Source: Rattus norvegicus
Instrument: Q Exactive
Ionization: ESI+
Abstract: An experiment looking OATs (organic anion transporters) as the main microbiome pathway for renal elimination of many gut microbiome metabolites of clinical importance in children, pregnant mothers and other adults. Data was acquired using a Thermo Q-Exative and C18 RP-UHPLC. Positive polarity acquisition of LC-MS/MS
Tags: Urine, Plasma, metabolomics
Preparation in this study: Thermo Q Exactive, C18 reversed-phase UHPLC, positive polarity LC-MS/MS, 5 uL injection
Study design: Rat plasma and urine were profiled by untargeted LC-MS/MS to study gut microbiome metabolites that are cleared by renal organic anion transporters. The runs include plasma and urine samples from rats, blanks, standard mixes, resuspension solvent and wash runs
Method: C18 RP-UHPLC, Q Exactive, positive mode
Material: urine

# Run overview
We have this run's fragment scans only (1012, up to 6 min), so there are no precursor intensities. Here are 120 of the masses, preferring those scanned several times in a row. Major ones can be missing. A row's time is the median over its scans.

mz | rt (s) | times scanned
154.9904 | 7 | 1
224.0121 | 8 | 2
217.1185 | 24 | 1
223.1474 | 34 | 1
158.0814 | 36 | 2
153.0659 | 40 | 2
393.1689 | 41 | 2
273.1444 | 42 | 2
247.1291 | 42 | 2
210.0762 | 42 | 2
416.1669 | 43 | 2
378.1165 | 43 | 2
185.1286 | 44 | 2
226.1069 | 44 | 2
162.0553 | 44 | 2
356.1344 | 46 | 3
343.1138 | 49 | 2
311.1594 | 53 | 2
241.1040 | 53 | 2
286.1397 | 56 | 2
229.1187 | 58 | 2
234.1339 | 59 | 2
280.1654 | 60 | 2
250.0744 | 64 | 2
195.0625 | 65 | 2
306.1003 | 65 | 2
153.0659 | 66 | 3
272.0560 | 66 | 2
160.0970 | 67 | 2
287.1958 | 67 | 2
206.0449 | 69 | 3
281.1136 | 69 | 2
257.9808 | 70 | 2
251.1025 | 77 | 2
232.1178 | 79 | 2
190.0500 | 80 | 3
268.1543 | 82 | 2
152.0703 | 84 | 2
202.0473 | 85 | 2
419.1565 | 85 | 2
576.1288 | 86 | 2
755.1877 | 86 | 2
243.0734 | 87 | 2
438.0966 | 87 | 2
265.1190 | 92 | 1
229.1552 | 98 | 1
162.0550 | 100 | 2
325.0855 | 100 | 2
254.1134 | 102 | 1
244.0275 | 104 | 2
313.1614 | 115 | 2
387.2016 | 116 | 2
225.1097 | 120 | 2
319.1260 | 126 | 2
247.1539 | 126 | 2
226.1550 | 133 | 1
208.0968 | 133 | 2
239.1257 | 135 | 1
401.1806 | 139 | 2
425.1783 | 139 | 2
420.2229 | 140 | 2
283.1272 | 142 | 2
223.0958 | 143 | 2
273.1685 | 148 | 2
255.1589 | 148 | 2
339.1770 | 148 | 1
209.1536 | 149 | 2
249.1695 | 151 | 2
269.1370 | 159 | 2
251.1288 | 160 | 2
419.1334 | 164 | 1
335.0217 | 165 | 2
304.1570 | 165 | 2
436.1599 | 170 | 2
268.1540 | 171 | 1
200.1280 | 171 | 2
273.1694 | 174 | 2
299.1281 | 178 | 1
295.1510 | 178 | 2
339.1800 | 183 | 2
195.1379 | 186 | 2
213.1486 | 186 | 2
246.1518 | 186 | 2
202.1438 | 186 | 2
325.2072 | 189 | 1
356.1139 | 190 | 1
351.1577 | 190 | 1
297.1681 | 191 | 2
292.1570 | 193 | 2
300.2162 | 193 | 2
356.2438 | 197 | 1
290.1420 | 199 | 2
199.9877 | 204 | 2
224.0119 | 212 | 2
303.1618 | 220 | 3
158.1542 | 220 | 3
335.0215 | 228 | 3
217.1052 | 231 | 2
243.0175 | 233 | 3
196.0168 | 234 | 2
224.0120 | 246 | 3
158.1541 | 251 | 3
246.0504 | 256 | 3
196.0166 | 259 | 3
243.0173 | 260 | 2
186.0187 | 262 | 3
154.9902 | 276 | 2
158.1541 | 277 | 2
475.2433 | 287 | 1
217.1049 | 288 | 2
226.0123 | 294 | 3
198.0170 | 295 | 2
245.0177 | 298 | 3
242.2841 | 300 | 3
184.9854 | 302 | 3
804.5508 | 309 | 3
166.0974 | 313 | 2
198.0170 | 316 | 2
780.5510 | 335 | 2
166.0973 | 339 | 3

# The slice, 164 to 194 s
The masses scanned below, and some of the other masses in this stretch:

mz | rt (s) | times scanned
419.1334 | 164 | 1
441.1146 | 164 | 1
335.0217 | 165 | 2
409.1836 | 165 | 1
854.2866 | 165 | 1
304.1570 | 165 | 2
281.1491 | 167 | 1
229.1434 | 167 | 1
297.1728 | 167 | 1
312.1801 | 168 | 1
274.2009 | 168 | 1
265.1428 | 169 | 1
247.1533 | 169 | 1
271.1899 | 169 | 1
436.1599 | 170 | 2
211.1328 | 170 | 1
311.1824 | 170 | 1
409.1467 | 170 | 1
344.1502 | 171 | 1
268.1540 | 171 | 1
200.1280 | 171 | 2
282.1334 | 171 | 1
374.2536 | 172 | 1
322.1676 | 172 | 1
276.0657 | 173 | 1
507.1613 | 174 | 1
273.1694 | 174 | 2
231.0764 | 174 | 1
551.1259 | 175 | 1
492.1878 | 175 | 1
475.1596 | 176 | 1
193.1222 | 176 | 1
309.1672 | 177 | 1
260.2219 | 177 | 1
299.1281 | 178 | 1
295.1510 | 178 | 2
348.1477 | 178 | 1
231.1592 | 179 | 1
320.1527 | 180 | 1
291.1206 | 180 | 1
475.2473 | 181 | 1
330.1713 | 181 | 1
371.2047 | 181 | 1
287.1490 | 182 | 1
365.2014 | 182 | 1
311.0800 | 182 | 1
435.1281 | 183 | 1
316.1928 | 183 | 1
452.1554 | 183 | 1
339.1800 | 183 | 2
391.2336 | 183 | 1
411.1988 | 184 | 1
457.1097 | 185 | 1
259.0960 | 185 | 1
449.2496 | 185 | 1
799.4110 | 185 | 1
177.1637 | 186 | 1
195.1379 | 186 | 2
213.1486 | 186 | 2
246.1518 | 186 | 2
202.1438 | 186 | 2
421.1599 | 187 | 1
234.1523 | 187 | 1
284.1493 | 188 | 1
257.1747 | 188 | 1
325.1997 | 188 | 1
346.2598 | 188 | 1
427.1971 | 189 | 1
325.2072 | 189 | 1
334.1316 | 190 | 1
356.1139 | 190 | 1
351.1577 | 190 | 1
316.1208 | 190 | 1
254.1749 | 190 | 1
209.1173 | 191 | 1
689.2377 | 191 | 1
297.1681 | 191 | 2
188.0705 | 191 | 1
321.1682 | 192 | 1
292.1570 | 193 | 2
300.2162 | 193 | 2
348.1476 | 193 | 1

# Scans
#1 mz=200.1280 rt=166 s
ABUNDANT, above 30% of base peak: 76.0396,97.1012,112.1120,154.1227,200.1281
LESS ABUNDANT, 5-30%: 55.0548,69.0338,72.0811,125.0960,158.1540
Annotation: Ion formula C10H18NO3+; adduct and structure open.

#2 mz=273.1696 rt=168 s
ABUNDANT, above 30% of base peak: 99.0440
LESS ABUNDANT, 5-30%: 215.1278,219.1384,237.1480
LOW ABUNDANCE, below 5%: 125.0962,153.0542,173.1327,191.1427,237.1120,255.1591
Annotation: Ion formula probably C14H25O5+.

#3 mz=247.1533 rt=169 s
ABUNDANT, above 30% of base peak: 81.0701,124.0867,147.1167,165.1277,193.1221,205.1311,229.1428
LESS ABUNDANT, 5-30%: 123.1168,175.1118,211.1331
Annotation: Ion C12H23O5+, likely [M+H]+ of C12H22O5; structure open.

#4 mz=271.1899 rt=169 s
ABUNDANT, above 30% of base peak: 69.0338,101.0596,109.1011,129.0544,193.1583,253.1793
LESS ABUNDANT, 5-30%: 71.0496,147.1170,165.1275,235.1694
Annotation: Ion C15H27O4+, likely [M+H]+ of C15H26O4; structure open.

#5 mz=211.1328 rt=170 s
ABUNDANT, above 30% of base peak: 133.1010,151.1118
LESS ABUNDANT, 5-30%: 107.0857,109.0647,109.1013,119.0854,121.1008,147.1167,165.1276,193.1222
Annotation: Comes out with scan 3, and together they fit one molecule, C12H22O5, as [M+H]+ there and [M+H-2H2O]+ here. So this ion is probably C12H19O3+.

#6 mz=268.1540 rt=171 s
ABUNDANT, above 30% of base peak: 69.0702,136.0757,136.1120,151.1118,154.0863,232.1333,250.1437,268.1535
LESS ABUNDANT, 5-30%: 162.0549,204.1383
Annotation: Ion formula C14H22NO4+; adduct and structure open.

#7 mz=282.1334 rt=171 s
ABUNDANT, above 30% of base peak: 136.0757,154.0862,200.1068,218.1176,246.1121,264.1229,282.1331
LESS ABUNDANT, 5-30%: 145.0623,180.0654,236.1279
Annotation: Ion C14H20NO5+, likely [M+H]+ of C14H19NO5; structure open.

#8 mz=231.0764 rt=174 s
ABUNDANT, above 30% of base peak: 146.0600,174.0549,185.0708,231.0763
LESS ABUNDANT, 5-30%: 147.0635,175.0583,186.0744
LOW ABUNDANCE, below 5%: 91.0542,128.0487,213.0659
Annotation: Ion C12H11N2O3+, likely [M+H]+ of C12H10N2O3; structure open.
Structure candidates for C12H10N2O3 [M+H]+, most likely first:
- 0.45 2-(quinoline-2-carbonylamino)acetic acid, O=C(O)CNC(=O)c1ccc2ccccc2n1
- 0.08 2-(isoquinoline-1-carbonylamino)acetic acid, O=C(O)CNC(=O)c1nccc2ccccc12 (in silico)
- 0.47 not listed

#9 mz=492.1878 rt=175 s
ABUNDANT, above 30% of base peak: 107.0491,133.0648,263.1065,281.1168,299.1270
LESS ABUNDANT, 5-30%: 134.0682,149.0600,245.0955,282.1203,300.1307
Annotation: Tentatively Enterolactone 3''-glucuronide, O=C1OCC(Cc2cccc(OC3OC(C(=O)O)C(O)C(O)C3O)c2)C1Cc1cccc(O)c1 or a related isomer (C24H26O10, [M+NH4]+). Likely class: Lignan glycosides.
Structure candidates for C24H26O10 [M+NH4]+, most likely first:
- 0.26 Enterolactone 3''-glucuronide, O=C1OCC(Cc2cccc(OC3OC(C(=O)O)C(O)C(O)C3O)c2)C1Cc1cccc(O)c1
- 0.24 Enterolactone 3'-glucuronide, O=C1OCC(Cc2cccc(O)c2)C1Cc1cccc(OC2OC(C(=O)O)C(O)C(O)C2O)c1
- 0.50 not listed

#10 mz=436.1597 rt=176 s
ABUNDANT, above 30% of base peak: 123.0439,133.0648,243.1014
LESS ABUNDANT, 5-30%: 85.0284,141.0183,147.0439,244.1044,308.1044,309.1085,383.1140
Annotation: Ion C21H26NO9+, likely [M+NH4]+ of C21H22O9; structure open.
Structure candidates for C21H22O9 [M+NH4]+, most likely first:
- 0.27 Equol 7-O-glucuronide, O=C(O)C1OC(Oc2ccc3c(c2)OCC(c2ccc(O)cc2)C3)C(O)C(O)C1O
- 0.09 Equol 4'-O-glucuronide, O=C(O)C1OC(Oc2ccc(C3COc4cc(O)ccc4C3)cc2)C(O)C(O)C1O
- 0.64 not listed

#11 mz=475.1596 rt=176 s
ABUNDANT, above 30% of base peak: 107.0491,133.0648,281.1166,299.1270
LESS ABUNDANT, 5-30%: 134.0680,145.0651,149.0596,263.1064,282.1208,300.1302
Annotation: Appears at about the same time as scan 9, and together they fit one molecule, C24H26O10, as [M+NH4]+ there and [M+H]+ here. The ion is then C24H27O10+.
Structure candidates for C24H26O10 [M+H]+, most likely first:
- 0.36 Enterolactone 3''-glucuronide, O=C1OCC(Cc2cccc(OC3OC(C(=O)O)C(O)C(O)C3O)c2)C1Cc1cccc(O)c1
- 0.32 Enterolactone 3'-glucuronide, O=C1OCC(Cc2cccc(O)c2)C1Cc1cccc(OC2OC(C(=O)O)C(O)C(O)C2O)c1
- 0.32 not listed

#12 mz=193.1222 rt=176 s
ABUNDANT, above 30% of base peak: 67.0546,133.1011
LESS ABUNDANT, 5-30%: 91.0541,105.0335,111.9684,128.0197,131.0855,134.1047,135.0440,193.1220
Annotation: Ion formula C12H17O2+; adduct and structure open.
Structure candidates for C12H16O2 [M+H]+, most likely first:
- 0.21 CC(=O)OC1CC2CC1C1CC=CC21
- 0.06 C=C(C)C1C=CC2(C)OC(=O)CC2C1
- 0.73 not listed

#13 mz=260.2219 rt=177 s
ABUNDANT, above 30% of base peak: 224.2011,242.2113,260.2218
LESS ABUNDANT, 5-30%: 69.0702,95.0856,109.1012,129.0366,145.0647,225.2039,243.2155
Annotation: Ion C14H30NO3+, likely [M+H]+ of C14H29NO3; structure open.

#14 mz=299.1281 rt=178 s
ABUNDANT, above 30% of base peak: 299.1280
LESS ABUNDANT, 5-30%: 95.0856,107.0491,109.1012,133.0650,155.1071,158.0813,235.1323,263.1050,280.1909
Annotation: Ion C18H19O4+, likely [M+H]+ of C18H18O4; structure open.
Structure candidates for C18H18O4 [M+H]+, most likely first:
- 0.44 Enterolactone, O=C1OCC(Cc2cccc(O)c2)C1Cc1cccc(O)c1
- 0.06 c1ccc2c(c1)CCC(OOC1CCc3ccccc3O1)O2
- 0.05 3,4-bis[(4-hydroxyphenyl)methyl]oxolan-2-one, O=C1OCC(Cc2ccc(O)cc2)C1Cc1ccc(O)cc1
- 0.45 not listed

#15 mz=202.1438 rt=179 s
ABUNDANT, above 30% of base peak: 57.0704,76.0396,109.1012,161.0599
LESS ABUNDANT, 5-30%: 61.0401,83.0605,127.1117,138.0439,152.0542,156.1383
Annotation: Ion C10H20NO3+, likely [M+H]+ of C10H19NO3; structure open.

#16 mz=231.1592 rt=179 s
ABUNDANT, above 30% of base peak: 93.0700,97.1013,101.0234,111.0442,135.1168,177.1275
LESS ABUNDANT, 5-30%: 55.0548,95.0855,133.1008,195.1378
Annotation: Ion C12H23O4+, likely [M+H]+ of C12H22O4; structure open.

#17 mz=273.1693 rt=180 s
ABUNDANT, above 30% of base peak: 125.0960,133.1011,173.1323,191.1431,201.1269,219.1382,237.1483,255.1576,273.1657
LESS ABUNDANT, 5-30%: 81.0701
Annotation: Ion C14H25O5+, likely [M+H]+ of C14H24O5; structure open.

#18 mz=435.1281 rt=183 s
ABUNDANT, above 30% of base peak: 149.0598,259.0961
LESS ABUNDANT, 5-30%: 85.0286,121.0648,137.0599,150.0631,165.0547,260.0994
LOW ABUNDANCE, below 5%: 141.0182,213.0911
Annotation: Ion C21H23O10+, likely [M+H]+ of C21H22O10; structure open.
Structure candidates for C21H22O10 [M+H]+, most likely first:
- 0.23 CC(C(=O)c1ccc(OC2OC(C(=O)O)C(O)C(O)C2O)cc1O)c1ccc(O)cc1
- 0.77 not listed

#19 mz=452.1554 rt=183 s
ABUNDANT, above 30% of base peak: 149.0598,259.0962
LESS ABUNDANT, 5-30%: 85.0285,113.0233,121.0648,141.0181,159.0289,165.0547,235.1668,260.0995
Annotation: Appears at about the same time as scan 18, and together they fit one molecule, C21H22O10, as [M+H]+ there and [M+NH4]+ here. So this ion is probably C21H26NO10+.
Structure candidates for C21H22O10 [M+NH4]+, most likely first:
- 0.16 CC(C(=O)c1ccc(OC2OC(C(=O)O)C(O)C(O)C2O)cc1O)c1ccc(O)cc1
- 0.05 O=C(CCc1ccccc1O)c1cc(O)ccc1OC1OC(C(=O)O)C(O)C(O)C1O
- 0.04 O=C(CCc1ccccc1O)c1cc(OC2OC(C(=O)O)C(O)C(O)C2O)ccc1O
- 0.75 not listed

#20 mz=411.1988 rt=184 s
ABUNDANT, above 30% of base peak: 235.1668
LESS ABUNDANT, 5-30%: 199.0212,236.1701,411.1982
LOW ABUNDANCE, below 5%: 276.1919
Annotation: Ion C19H32NaO8+, likely [M+Na]+ of C19H32O8; structure open.

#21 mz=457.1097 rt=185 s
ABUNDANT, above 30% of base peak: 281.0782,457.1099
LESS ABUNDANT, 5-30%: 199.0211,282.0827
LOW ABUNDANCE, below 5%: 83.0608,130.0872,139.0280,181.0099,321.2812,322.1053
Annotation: Appears at about the same time as scan 18, and the two masses fit one molecule, C21H22O10, as [M+H]+ there and [M+Na]+ here. So this ion is probably C21H22NaO10+.

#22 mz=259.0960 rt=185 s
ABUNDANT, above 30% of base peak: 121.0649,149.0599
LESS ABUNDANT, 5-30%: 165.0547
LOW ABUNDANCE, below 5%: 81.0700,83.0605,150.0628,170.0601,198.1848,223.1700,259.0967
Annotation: O-Desmethylangolensin, CC(C(=O)c1ccc(O)cc1O)c1ccc(O)cc1; C15H14O4, [M+H]+. No standard was run.
Structure candidates for C15H14O4 [M+H]+, most likely first:
- 0.95 O-Desmethylangolensin, CC(C(=O)c1ccc(O)cc1O)c1ccc(O)cc1
- 0.05 not listed

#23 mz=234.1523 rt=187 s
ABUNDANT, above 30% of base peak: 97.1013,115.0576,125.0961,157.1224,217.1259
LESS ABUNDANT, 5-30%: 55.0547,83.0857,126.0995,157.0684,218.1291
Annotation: Ion C11H24NO2S+, likely [M+NH4]+ of C11H20O2S; structure open.

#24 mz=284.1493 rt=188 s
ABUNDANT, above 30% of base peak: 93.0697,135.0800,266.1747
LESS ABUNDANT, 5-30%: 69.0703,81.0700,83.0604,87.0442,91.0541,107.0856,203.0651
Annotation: Precursor loses C8H13NO5 to 81.0700. Ion formula probably C14H22NO5+.
Structure candidates, most likely first:
- 0.08 C=C(C)C(=O)OC1C(O)C2CCC1C1C(=O)OCC21 as [M+NH4]+
- 0.06 CCNC(=O)OC1OC=C(C(=O)OC)C2CCC(C)C12 as [M+H]+
- 0.86 not listed

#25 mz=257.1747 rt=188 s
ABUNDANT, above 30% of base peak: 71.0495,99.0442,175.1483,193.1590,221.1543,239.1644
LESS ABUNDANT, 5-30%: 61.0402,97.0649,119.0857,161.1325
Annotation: Ion formula C14H25O4+; adduct and structure open.

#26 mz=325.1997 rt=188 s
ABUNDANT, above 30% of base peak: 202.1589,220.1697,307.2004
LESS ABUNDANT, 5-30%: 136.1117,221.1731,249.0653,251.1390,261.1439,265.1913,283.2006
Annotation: Small ions: 136.1117 C9H14N+.

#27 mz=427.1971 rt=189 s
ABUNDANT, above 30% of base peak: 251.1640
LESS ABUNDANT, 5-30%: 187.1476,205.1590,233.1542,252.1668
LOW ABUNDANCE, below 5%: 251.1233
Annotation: Ion C19H32NaO9+, likely [M+Na]+ of C19H32O9; structure open.

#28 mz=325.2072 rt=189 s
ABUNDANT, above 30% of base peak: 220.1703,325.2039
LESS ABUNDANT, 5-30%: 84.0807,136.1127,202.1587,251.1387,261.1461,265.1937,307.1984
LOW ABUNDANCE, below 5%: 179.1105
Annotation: Small ions: 136.1127 C9H14N+, 84.0807 C5H10N+.

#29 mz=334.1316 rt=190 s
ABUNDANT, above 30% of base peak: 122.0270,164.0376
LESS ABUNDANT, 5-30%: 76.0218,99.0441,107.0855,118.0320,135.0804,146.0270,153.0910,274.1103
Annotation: Ion C14H24NO6S+, likely [M+H]+ of C14H23NO6S; structure open.
Structure candidates for C14H23NO6S [M+H]+, most likely first:
- 0.08 CC(=O)NC(CSC1CC(=O)OC1CCCCCO)C(=O)O
- 0.03 CCCCC(O)C1OC(=O)CC1SCC(NC(C)=O)C(=O)O (in silico)
- 0.89 not listed

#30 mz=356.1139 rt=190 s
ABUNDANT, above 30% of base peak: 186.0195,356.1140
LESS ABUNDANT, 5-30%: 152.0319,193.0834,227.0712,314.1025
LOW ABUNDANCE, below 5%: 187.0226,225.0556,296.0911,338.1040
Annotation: Comes out with scan 29, and the two masses fit one molecule, C14H23NO6S, as [M+H]+ there and [M+Na]+ here. That would make the ion C14H23NNaO6S+.

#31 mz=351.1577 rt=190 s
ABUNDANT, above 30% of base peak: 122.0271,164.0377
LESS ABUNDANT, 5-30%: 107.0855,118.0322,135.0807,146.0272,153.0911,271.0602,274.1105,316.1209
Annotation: Elutes with scan 29, and together they fit one molecule, C14H23NO6S, as [M+H]+ there and [M+NH4]+ here. So this ion is probably C14H27N2O6S+.

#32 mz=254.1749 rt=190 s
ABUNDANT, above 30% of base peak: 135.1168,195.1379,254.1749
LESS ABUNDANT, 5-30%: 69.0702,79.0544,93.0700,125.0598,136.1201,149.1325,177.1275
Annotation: Ion formula C14H24NO3+; adduct and structure open.

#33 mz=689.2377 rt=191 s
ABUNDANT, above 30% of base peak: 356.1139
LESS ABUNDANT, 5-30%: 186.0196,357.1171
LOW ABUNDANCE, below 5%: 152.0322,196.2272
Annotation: Comes out with scan 29, and together they fit one molecule, C14H23NO6S, as [M+H]+ there and [2M+Na]+ here. The ion is then C28H46N2NaO12S2+.

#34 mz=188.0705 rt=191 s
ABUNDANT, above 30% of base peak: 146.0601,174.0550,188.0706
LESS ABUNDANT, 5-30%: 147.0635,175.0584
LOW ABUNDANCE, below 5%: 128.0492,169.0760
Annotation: Ion formula C11H10NO2+; adduct and structure open.

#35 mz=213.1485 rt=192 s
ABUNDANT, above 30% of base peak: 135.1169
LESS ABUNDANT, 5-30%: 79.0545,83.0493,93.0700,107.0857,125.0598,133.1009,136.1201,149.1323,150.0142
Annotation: Ion C12H21O3+, likely [M+H]+ of C12H20O3; structure open.
Structure candidates for C12H20O3 [M+H]+, most likely first:
- 0.49 cucurbic acid, CCC=CCC1C(O)CCC1CC(=O)O
- 0.04 CCC=CCC1CCC(O)C1CC(=O)O
- 0.03 CCCCCC12OC(=O)CC1CCC2O
- 0.44 not listed

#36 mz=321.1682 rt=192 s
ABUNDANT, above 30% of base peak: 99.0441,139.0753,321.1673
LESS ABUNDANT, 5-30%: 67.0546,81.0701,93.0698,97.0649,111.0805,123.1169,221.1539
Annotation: Small ions: 123.1169 C9H15+, 111.0805 C7H11O+, 99.0441 C5H7O2+, 97.0649 C6H9O+, 81.0701 C6H9+.

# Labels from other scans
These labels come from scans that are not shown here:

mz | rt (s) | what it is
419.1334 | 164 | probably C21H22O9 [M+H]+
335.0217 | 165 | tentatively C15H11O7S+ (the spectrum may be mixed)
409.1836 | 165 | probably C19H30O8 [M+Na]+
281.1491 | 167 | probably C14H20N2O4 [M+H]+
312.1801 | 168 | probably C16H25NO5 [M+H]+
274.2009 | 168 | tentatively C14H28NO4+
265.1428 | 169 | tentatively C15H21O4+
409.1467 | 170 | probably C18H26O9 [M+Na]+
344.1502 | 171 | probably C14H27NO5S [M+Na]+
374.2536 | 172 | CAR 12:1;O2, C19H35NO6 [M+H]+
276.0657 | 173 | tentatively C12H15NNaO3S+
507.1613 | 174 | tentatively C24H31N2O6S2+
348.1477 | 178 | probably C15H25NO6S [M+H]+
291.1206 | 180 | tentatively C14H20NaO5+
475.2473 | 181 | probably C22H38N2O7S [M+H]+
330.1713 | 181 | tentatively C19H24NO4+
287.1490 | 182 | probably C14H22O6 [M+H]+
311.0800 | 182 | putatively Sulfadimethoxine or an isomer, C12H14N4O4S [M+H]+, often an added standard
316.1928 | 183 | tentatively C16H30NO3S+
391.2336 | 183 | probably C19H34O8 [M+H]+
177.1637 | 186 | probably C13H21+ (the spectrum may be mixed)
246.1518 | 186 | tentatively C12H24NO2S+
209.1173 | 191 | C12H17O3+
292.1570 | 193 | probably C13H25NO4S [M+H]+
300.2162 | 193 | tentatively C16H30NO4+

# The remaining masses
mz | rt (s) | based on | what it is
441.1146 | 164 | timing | probably [M+Na]+ of the molecule that gives 419.1334 (C21H22O9)
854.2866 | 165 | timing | probably [2M+NH4]+ of the molecule that gives 436.1599 (C21H22O9)
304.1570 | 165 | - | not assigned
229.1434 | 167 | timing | probably [M+H-H2O]+ of the molecule that gives 247.1533 (C12H22O5)
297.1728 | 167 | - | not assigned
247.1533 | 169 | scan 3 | probably C12H22O5 [M+H]+
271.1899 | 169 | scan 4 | probably C15H26O4 [M+H]+
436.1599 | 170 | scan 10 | probably C21H22O9 [M+NH4]+
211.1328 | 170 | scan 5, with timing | probably [M+H-2H2O]+ of the molecule that gives 247.1533 (C12H22O5)
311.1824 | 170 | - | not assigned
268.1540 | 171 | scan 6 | C14H22NO4+
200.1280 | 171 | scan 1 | C10H18NO3+
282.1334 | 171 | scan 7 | probably C14H19NO5 [M+H]+
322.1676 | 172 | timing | probably [M+H]+ of the molecule that gives 344.1502 (C14H27NO5S)
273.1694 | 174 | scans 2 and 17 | probably C14H24O5 [M+H]+
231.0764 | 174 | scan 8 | probably C12H10N2O3 [M+H]+
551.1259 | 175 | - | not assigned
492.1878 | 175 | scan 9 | tentatively Enterolactone 3''-glucuronide or an isomer, C24H26O10 [M+NH4]+
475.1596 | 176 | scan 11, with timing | probably [M+H]+ of the molecule that gives 492.1878 (tentatively Enterolactone 3''-glucuronide or an isomer)
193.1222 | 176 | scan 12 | C12H17O2+
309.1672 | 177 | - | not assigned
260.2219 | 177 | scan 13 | probably C14H29NO3 [M+H]+
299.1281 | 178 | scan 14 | probably C18H18O4 [M+H]+
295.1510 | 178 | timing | probably [M+Na]+ of the molecule that gives 273.1694 (C14H24O5)
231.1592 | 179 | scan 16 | probably C12H22O4 [M+H]+
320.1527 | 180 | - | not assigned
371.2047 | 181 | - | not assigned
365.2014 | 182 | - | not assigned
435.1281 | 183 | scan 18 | probably C21H22O10 [M+H]+
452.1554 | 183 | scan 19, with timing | probably [M+NH4]+ of the molecule that gives 435.1281 (C21H22O10)
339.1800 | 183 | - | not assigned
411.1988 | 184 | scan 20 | probably C19H32O8 [M+Na]+
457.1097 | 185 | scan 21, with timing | probably [M+Na]+ of the molecule that gives 435.1281 (C21H22O10)
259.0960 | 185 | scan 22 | O-Desmethylangolensin, C15H14O4 [M+H]+
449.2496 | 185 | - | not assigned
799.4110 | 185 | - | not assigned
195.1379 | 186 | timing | probably [M+H-H2O]+ of the molecule that gives 213.1486 (C12H20O3)
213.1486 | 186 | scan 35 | probably C12H20O3 [M+H]+
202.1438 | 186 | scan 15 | probably C10H19NO3 [M+H]+
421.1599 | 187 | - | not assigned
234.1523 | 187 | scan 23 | probably C11H20O2S [M+NH4]+
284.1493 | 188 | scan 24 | tentatively C14H22NO5+
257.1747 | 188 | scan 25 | C14H25O4+
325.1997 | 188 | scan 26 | not assigned
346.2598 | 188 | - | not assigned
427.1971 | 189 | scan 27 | probably C19H32O9 [M+Na]+
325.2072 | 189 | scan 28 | not assigned
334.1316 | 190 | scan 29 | probably C14H23NO6S [M+H]+
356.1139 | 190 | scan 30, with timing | probably [M+Na]+ of the molecule that gives 334.1316 (C14H23NO6S)
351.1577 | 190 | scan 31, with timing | probably [M+NH4]+ of the molecule that gives 334.1316 (C14H23NO6S)
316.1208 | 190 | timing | probably [M+H-H2O]+ of the molecule that gives 334.1316 (C14H23NO6S)
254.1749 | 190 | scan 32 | C14H24NO3+
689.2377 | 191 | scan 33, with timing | probably [2M+Na]+ of the molecule that gives 334.1316 (C14H23NO6S)
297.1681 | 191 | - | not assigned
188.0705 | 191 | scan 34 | C11H10NO2+
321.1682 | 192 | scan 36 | not assigned
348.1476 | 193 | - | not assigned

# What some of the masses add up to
- At 164 s, 2 masses probably come from one molecule, C21H22O9: 419.1334 [M+H]+ and 441.1146 [M+Na]+.
- At 169 s, 3 masses probably come from one molecule, C12H22O5: 247.1533 [M+H]+, 229.1434 [M+H-H2O]+ and 211.1328 [M+H-2H2O]+.
- At 170 s, 2 masses probably come from one molecule, C21H22O9: 436.1599 [M+NH4]+ and 854.2866 [2M+NH4]+.
- At 171 s, 2 masses probably come from one molecule, C14H27NO5S: 344.1502 [M+Na]+ and 322.1676 [M+H]+.
- At 174 s, 2 masses probably come from one molecule, C14H24O5: 273.1694 [M+H]+ and 295.1510 [M+Na]+.
- At 175 s, 2 masses probably come from one molecule, tentatively Enterolactone 3''-glucuronide or an isomer (C24H26O10): 492.1878 [M+NH4]+ and 475.1596 [M+H]+.
- At 183 s, 3 masses probably come from one molecule, C21H22O10: 435.1281 [M+H]+, 457.1097 [M+Na]+ and 452.1554 [M+NH4]+.
- At 186 s, 2 masses probably come from one molecule, C12H20O3: 213.1486 [M+H]+ and 195.1379 [M+H-H2O]+.
- At 190 s, 5 masses probably come from one molecule, C14H23NO6S: 334.1316 [M+H]+, 356.1139 [M+Na]+, 351.1577 [M+NH4]+, 316.1208 [M+H-H2O]+ and 689.2377 [2M+Na]+.